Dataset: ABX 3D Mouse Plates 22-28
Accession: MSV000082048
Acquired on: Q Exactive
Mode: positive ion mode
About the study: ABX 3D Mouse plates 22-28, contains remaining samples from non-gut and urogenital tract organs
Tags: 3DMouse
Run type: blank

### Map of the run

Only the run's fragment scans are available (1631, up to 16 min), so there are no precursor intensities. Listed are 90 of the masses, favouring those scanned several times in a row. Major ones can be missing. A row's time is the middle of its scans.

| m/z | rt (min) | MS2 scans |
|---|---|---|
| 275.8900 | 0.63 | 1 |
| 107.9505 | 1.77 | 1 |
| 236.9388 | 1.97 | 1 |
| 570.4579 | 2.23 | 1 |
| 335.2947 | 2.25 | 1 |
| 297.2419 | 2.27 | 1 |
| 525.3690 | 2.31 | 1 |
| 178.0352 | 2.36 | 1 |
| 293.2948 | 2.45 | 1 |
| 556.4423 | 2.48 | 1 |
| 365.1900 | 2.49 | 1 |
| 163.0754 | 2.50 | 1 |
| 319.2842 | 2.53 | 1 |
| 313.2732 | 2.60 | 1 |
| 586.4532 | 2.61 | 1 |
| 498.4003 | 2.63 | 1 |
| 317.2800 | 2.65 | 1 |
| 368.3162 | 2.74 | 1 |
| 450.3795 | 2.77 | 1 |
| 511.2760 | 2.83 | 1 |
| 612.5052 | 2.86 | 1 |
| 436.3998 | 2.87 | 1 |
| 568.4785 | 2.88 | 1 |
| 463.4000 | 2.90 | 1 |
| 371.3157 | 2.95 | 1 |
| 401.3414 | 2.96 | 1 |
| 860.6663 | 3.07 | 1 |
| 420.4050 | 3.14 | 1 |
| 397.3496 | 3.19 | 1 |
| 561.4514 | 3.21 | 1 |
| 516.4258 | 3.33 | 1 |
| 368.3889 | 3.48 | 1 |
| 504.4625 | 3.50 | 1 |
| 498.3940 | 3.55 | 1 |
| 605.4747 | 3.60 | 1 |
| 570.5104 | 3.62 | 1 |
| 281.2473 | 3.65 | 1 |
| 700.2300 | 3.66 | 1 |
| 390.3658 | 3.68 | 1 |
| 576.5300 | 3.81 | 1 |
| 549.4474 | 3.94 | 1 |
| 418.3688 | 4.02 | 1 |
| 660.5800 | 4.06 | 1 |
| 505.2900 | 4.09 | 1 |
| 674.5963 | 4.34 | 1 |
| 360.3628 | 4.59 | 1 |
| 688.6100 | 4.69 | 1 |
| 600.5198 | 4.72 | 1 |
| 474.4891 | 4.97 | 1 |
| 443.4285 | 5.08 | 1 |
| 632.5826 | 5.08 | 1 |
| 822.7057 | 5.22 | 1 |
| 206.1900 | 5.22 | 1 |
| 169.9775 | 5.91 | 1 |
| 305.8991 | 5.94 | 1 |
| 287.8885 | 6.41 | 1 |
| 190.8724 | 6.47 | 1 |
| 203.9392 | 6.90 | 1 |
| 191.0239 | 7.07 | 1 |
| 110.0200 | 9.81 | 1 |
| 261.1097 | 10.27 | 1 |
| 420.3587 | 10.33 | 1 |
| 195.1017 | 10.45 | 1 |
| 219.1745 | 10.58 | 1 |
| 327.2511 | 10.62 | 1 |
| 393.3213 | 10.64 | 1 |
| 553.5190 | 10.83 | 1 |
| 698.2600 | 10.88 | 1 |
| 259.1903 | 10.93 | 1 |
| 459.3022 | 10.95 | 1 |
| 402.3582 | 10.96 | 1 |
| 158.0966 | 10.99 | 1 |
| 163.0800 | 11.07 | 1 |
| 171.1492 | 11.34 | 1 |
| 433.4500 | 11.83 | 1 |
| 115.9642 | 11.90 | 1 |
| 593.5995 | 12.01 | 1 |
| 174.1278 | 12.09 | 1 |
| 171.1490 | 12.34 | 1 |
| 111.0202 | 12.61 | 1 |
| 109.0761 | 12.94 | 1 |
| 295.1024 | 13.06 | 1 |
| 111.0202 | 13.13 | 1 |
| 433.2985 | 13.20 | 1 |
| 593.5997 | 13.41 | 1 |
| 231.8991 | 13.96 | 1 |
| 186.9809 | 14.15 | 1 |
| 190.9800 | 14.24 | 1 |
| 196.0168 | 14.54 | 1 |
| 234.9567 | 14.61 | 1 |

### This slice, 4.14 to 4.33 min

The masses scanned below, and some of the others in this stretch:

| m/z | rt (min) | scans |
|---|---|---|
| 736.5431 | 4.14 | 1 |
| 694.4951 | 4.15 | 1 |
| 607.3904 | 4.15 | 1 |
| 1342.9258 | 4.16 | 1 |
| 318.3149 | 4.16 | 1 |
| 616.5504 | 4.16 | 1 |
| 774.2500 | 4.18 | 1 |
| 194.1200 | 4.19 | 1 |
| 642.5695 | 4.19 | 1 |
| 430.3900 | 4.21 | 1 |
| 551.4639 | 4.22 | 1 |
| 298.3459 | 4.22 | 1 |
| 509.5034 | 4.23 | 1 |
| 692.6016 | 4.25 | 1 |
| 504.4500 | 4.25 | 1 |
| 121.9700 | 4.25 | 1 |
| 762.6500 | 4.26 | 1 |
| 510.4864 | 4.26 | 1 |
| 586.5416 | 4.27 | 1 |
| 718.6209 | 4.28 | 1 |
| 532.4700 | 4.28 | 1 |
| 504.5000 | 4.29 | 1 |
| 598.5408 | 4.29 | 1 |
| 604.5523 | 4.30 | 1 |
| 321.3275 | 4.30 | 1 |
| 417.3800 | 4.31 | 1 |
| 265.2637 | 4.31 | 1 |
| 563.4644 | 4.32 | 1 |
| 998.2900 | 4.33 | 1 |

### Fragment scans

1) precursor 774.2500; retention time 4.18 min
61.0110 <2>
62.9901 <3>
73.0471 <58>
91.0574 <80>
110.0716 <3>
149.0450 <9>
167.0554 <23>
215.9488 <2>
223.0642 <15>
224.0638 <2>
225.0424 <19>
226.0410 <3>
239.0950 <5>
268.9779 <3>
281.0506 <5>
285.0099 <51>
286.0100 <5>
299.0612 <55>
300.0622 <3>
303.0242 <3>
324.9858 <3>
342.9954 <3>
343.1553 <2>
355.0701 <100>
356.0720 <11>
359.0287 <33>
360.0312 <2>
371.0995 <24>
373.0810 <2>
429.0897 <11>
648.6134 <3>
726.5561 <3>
Reads as siloxane background ion.

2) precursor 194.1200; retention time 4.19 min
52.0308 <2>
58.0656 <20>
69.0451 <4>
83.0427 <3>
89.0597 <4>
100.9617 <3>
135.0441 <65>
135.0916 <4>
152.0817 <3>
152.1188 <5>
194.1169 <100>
C11H16NO2+; most likely C11H15NO2 as [M+H]+. No structure assigned.
Annotated peaks: 194.1169 precursor; 135.0441 C8H7O2+ loss of C3H9N; 58.0656 C3H8N+

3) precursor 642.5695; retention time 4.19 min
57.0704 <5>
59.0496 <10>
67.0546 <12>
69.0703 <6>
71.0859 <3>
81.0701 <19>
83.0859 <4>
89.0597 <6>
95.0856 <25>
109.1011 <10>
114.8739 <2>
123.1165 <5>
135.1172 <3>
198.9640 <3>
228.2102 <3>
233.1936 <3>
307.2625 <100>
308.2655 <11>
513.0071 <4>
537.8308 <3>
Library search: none. Candidate ion formulas, none certain: C38H76NO6+ 0.37. By mass alone: 109.1011 C8H13+, 95.0856 C7H11+, 89.0597 C4H9O2+, 81.0701 C6H9+, 69.0703 C5H9+, 67.0546 C5H7+, 59.0496 C3H7O+, 57.0704 C4H9+.

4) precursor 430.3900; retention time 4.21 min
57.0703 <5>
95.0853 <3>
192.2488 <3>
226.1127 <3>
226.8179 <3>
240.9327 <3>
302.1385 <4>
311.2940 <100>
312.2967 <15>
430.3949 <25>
Best ion formula, uncertain: C25H52NO4+.
Annotated peaks: 311.2940 C20H39O2+; 57.0703 C4H9+
Candidates for C25H52NO4 [M]+, with the chance of each: 27% bis(2-hydroxyethyl)-methyl-(2-octadecanoyloxyethyl)azanium, CCCCCCCCCCCCCCCCCC(=O)OCC[N+](C)(CCO)CCO; 73% something else

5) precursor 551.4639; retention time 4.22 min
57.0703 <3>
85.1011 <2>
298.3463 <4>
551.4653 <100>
Best ion formula, uncertain: C30H59N6O3+.
Annotated peaks: 551.4653 precursor; 298.3463 C20H44N+; 85.1011 C6H13+; 57.0703 C4H9+
Candidates for C30H55N5O3 [M+NH4]+, with the chance of each: 11% CCCCCCCCCCCCNCC(O)CCCCCCCCCn1c(=O)c2c(ncn2C)n(C)c1=O; 89% something else

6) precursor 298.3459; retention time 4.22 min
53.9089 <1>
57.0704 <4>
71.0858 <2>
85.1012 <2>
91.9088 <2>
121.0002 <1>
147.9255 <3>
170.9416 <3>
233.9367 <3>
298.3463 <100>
Best ion formula, uncertain: C20H44N+.

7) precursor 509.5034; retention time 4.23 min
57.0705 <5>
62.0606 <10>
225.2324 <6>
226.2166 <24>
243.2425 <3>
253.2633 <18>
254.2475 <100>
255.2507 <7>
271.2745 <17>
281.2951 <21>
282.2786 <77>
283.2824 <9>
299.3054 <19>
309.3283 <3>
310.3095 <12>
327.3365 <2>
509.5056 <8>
[M+H]+ of C32H64N2O2; a weak lead is N-[2-(tetradecanoylamino)ethyl]hexadecanamide, CCCCCCCCCCCCCCCC(=O)NCCNC(=O)CCCCCCCCCCCCC or something close to it.
Annotated peaks: 509.5056 precursor; 310.3095 C20H40NO+; 299.3054 C18H39N2O+; 282.2786 C18H36NO+; 281.2951 C18H37N2+; 271.2745 C16H35N2O+; 254.2475 C16H32NO+; 253.2633 C16H33N2+; 226.2166 C14H28NO+; 225.2324 C14H29N2+; 62.0606 C2H8NO+; 57.0705 C4H9+
Candidates for C32H64N2O2 [M+H]+, with the chance of each: 34% N-[2-(tetradecanoylamino)ethyl]hexadecanamide, CCCCCCCCCCCCCCCC(=O)NCCNC(=O)CCCCCCCCCCCCC; 66% something else

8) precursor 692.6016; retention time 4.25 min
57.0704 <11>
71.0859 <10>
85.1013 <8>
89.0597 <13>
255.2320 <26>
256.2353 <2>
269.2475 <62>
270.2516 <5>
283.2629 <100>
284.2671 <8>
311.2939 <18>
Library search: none. Candidate ion formulas, none certain: C39H82NO8+ 0.53. If C39H82NO8+: assigned ions: 311.2939 C20H39O2+, 283.2629 C18H35O2+, 269.2475 C17H33O2+, 255.2320 C16H31O2+, 85.1013 C6H13+, 71.0859 C5H11+, 57.0704 C4H9+.

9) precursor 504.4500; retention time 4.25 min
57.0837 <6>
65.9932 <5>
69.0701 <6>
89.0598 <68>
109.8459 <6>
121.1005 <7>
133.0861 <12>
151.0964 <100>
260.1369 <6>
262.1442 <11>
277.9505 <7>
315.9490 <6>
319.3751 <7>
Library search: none. No confident formula. By mass alone: 133.0861 C6H13O3+, 89.0598 C4H9O2+, 69.0701 C5H9+. Often a marker: 89.0598 (polyethylene glycol unit); isomers are possible.

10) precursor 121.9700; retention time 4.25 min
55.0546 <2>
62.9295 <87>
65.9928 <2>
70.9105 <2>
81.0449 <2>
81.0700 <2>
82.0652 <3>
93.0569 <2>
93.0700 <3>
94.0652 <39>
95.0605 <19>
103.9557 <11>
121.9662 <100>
Reads as inorganic or metal-containing ion.

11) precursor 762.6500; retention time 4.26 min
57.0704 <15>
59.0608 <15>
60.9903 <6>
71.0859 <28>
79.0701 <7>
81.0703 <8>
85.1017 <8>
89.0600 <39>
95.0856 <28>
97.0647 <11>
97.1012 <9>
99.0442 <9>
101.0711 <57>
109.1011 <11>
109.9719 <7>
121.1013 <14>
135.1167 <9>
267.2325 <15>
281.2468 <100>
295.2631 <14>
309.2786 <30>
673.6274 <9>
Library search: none. No confident formula. By mass alone: 135.1167 C10H15+, 121.1013 C9H13+, 109.1011 C8H13+, 101.0711 C4H9N2O+, 99.0442 C5H7O2+, 97.1012 C7H13+, 95.0856 C7H11+, 89.0600 C4H9O2+, 85.1017 C6H13+, 81.0703 C6H9+, 71.0859 C5H11+, 59.0608 C2H7N2+, 57.0704 C4H9+. Often a marker: 89.0600 (polyethylene glycol unit); isomers are possible.

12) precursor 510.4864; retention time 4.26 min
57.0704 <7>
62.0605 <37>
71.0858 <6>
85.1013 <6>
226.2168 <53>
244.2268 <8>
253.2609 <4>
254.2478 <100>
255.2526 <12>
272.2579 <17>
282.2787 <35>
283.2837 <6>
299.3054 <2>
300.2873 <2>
C32H64NO3+; most likely C32H63NO3 as [M+H]+. No structure assigned.
Annotated peaks: 282.2787 C18H36NO+; 272.2579 C16H34NO2+; 254.2478 C16H32NO+; 244.2268 C14H30NO2+; 226.2168 C14H28NO+; 85.1013 C6H13+; 71.0858 C5H11+; 62.0605 C2H8NO+; 57.0704 C4H9+
Candidates for C32H63NO3 [M+H]+, with the chance of each: 19% 2-(hexadecanoylamino)ethyl tetradecanoate, CCCCCCCCCCCCCCCC(=O)NCCOC(=O)CCCCCCCCCCCCC; 8% CCCCCCCCCCCCCCCC(=O)OCCNC(=O)CCCCCCCCCCCCC (in silico); 4% N-(2-hydroxyethyl)-N-tetradecanoylhexadecanamide, CCCCCCCCCCCCCCCC(=O)N(CCO)C(=O)CCCCCCCCCCCCC; 69% something else

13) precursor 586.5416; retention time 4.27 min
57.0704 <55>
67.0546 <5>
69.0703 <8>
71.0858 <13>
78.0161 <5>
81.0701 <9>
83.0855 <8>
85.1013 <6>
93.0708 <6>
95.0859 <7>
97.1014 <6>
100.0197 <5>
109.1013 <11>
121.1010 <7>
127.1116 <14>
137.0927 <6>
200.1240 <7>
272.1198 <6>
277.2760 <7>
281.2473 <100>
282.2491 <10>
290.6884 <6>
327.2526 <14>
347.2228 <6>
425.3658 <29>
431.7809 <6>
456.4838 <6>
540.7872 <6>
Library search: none. Candidate ion formulas, none certain: C35H72NO5+ 0.53. If right, neutral C35H68O5, [M+NH4]+. If C35H72NO5+: assigned product ions: 281.2473 C18H33O2+, 127.1116 C8H15O+, 121.1010 C9H13+, 109.1013 C8H13+, 97.1014 C7H13+, 95.0859 C7H11+, 93.0708 C7H9+, 85.1013 C6H13+, 83.0855 C6H11+, 81.0701 C6H9+, 71.0858 C5H11+, 69.0703 C5H9+, 67.0546 C5H7+, 57.0704 C4H9+.

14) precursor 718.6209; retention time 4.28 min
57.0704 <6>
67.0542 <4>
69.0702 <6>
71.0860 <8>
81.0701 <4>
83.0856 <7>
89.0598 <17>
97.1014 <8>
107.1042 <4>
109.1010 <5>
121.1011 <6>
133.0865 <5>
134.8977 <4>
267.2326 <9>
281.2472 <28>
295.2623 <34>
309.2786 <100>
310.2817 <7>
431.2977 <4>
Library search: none. Candidate ion formulas, none certain: C41H84NO8+ 0.74. If C41H84NO8+: peaks explained: 309.2786 C20H37O2+, 295.2623 C19H35O2+, 281.2472 C18H33O2+, 267.2326 C17H31O2+, 121.1011 C9H13+, 109.1010 C8H13+, 97.1014 C7H13+, 83.0856 C6H11+, 81.0701 C6H9+, 71.0860 C5H11+, 69.0702 C5H9+, 67.0542 C5H7+, 57.0704 C4H9+.

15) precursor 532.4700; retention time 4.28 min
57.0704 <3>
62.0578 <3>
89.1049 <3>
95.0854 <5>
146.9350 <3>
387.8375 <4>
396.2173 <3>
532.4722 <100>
Comes out with scan 12, and the two masses fit one molecule, C32H63NO3, as [M+H]+ there and [M+Na]+ here. The ion is then C32H63NNaO3+.

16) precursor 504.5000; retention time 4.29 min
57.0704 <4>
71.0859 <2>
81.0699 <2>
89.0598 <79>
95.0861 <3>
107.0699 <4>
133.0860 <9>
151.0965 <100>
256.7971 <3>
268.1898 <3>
C30H66NO4+; most likely C30H62O4 as [M+NH4]+. No structure assigned. Likely class: Organooxygen compounds.
Annotated peaks: 151.0965 C6H15O4+; 57.0704 C4H9+
Candidates for C30H62O4 [M+NH4]+, with the chance of each: 45% 2-[2-(2-tetracosoxyethoxy)ethoxy]ethanol, CCCCCCCCCCCCCCCCCCCCCCCCOCCOCCOCCO; 17% 1-[2-[2-(2-dodecoxyethoxy)ethoxy]ethoxy]dodecane, CCCCCCCCCCCCOCCOCCOCCOCCCCCCCCCCCC; 38% something else

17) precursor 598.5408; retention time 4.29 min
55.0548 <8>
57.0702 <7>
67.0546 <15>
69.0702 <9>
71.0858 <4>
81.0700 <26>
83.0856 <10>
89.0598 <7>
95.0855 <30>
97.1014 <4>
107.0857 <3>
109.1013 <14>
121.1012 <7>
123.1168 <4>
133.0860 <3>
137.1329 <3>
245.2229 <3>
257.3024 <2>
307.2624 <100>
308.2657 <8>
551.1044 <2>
C36H72NO5+; most likely C36H68O5 as [M+NH4]+. No structure assigned.
Annotated peaks: 307.2624 C20H35O2+; 121.1012 C9H13+; 109.1013 C8H13+; 95.0855 C7H11+; 83.0856 C6H11+; 81.0700 C6H9+; 71.0858 C5H11+; 69.0702 C5H9+; 67.0546 C5H7+; 57.0702 C4H9+; 55.0548 C4H7+
Candidates for C36H68O5 [M+NH4]+, with the chance of each: 14% CCCCCC=CCC=CCCCCCCCC(=O)OCCOCCOCCOCCCCCCCCCCCC (in silico); 86% something else

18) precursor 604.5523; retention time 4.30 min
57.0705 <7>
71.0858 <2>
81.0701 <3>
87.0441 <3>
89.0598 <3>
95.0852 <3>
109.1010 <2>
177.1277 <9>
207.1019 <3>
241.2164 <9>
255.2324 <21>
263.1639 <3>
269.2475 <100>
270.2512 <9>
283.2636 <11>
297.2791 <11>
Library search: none. Candidate ion formulas, none certain: C35H74NO6+ 0.60. If right, neutral C35H70O6, [M+NH4]+. If C35H74NO6+: peaks explained: 297.2791 C19H37O2+, 283.2636 C18H35O2+, 269.2475 C17H33O2+, 255.2324 C16H31O2+, 241.2164 C15H29O2+, 177.1277 C12H17O+, 57.0705 C4H9+.

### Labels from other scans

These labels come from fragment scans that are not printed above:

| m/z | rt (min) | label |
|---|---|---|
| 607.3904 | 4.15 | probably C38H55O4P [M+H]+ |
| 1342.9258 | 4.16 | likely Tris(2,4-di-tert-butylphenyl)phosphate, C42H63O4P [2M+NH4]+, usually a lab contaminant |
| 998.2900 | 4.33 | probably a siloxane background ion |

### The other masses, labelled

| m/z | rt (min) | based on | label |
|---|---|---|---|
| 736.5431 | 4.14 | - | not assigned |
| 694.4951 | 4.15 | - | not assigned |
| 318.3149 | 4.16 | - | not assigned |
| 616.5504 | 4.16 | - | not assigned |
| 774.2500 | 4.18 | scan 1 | probably a siloxane background ion |
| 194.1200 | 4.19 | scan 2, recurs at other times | probably C11H15NO2 [M+H]+ (perhaps background, or a peak's tail) |
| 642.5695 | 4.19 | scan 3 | not assigned |
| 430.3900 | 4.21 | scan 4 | tentatively C25H52NO4+ |
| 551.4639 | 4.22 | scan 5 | tentatively C30H59N6O3+ |
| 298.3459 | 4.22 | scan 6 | tentatively C20H44N+ |
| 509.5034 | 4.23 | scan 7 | tentatively N-[2-(tetradecanoylamino)ethyl]hexadecanamide or an isomer, C32H64N2O2 [M+H]+, usually a lab contaminant |
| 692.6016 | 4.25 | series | likely an ethoxylated polymer, in a series 44.026 Da apart in neutral mass |
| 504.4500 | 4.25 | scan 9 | not assigned |
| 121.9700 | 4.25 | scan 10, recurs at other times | probably an inorganic or metal-containing ion (perhaps background, or a peak's tail) |
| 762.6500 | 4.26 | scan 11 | not assigned |
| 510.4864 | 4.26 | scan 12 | probably C32H63NO3 [M+H]+ |
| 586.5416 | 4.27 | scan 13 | not assigned |
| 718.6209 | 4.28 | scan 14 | not assigned |
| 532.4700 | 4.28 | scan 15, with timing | probably [M+Na]+ of the molecule that gives 510.4864 (C32H63NO3) |
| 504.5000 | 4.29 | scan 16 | probably C30H62O4 [M+NH4]+ |
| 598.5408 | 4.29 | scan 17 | probably C36H68O5 [M+NH4]+ |
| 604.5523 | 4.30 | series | likely an ethoxylated polymer, in a series 44.026 Da apart in neutral mass |
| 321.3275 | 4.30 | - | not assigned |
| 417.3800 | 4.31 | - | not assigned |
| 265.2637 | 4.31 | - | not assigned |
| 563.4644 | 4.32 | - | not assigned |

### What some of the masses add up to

- At 4.26 min, 2 masses probably come from one molecule, C32H63NO3: 510.4864 [M+H]+ and 532.4700 [M+Na]+.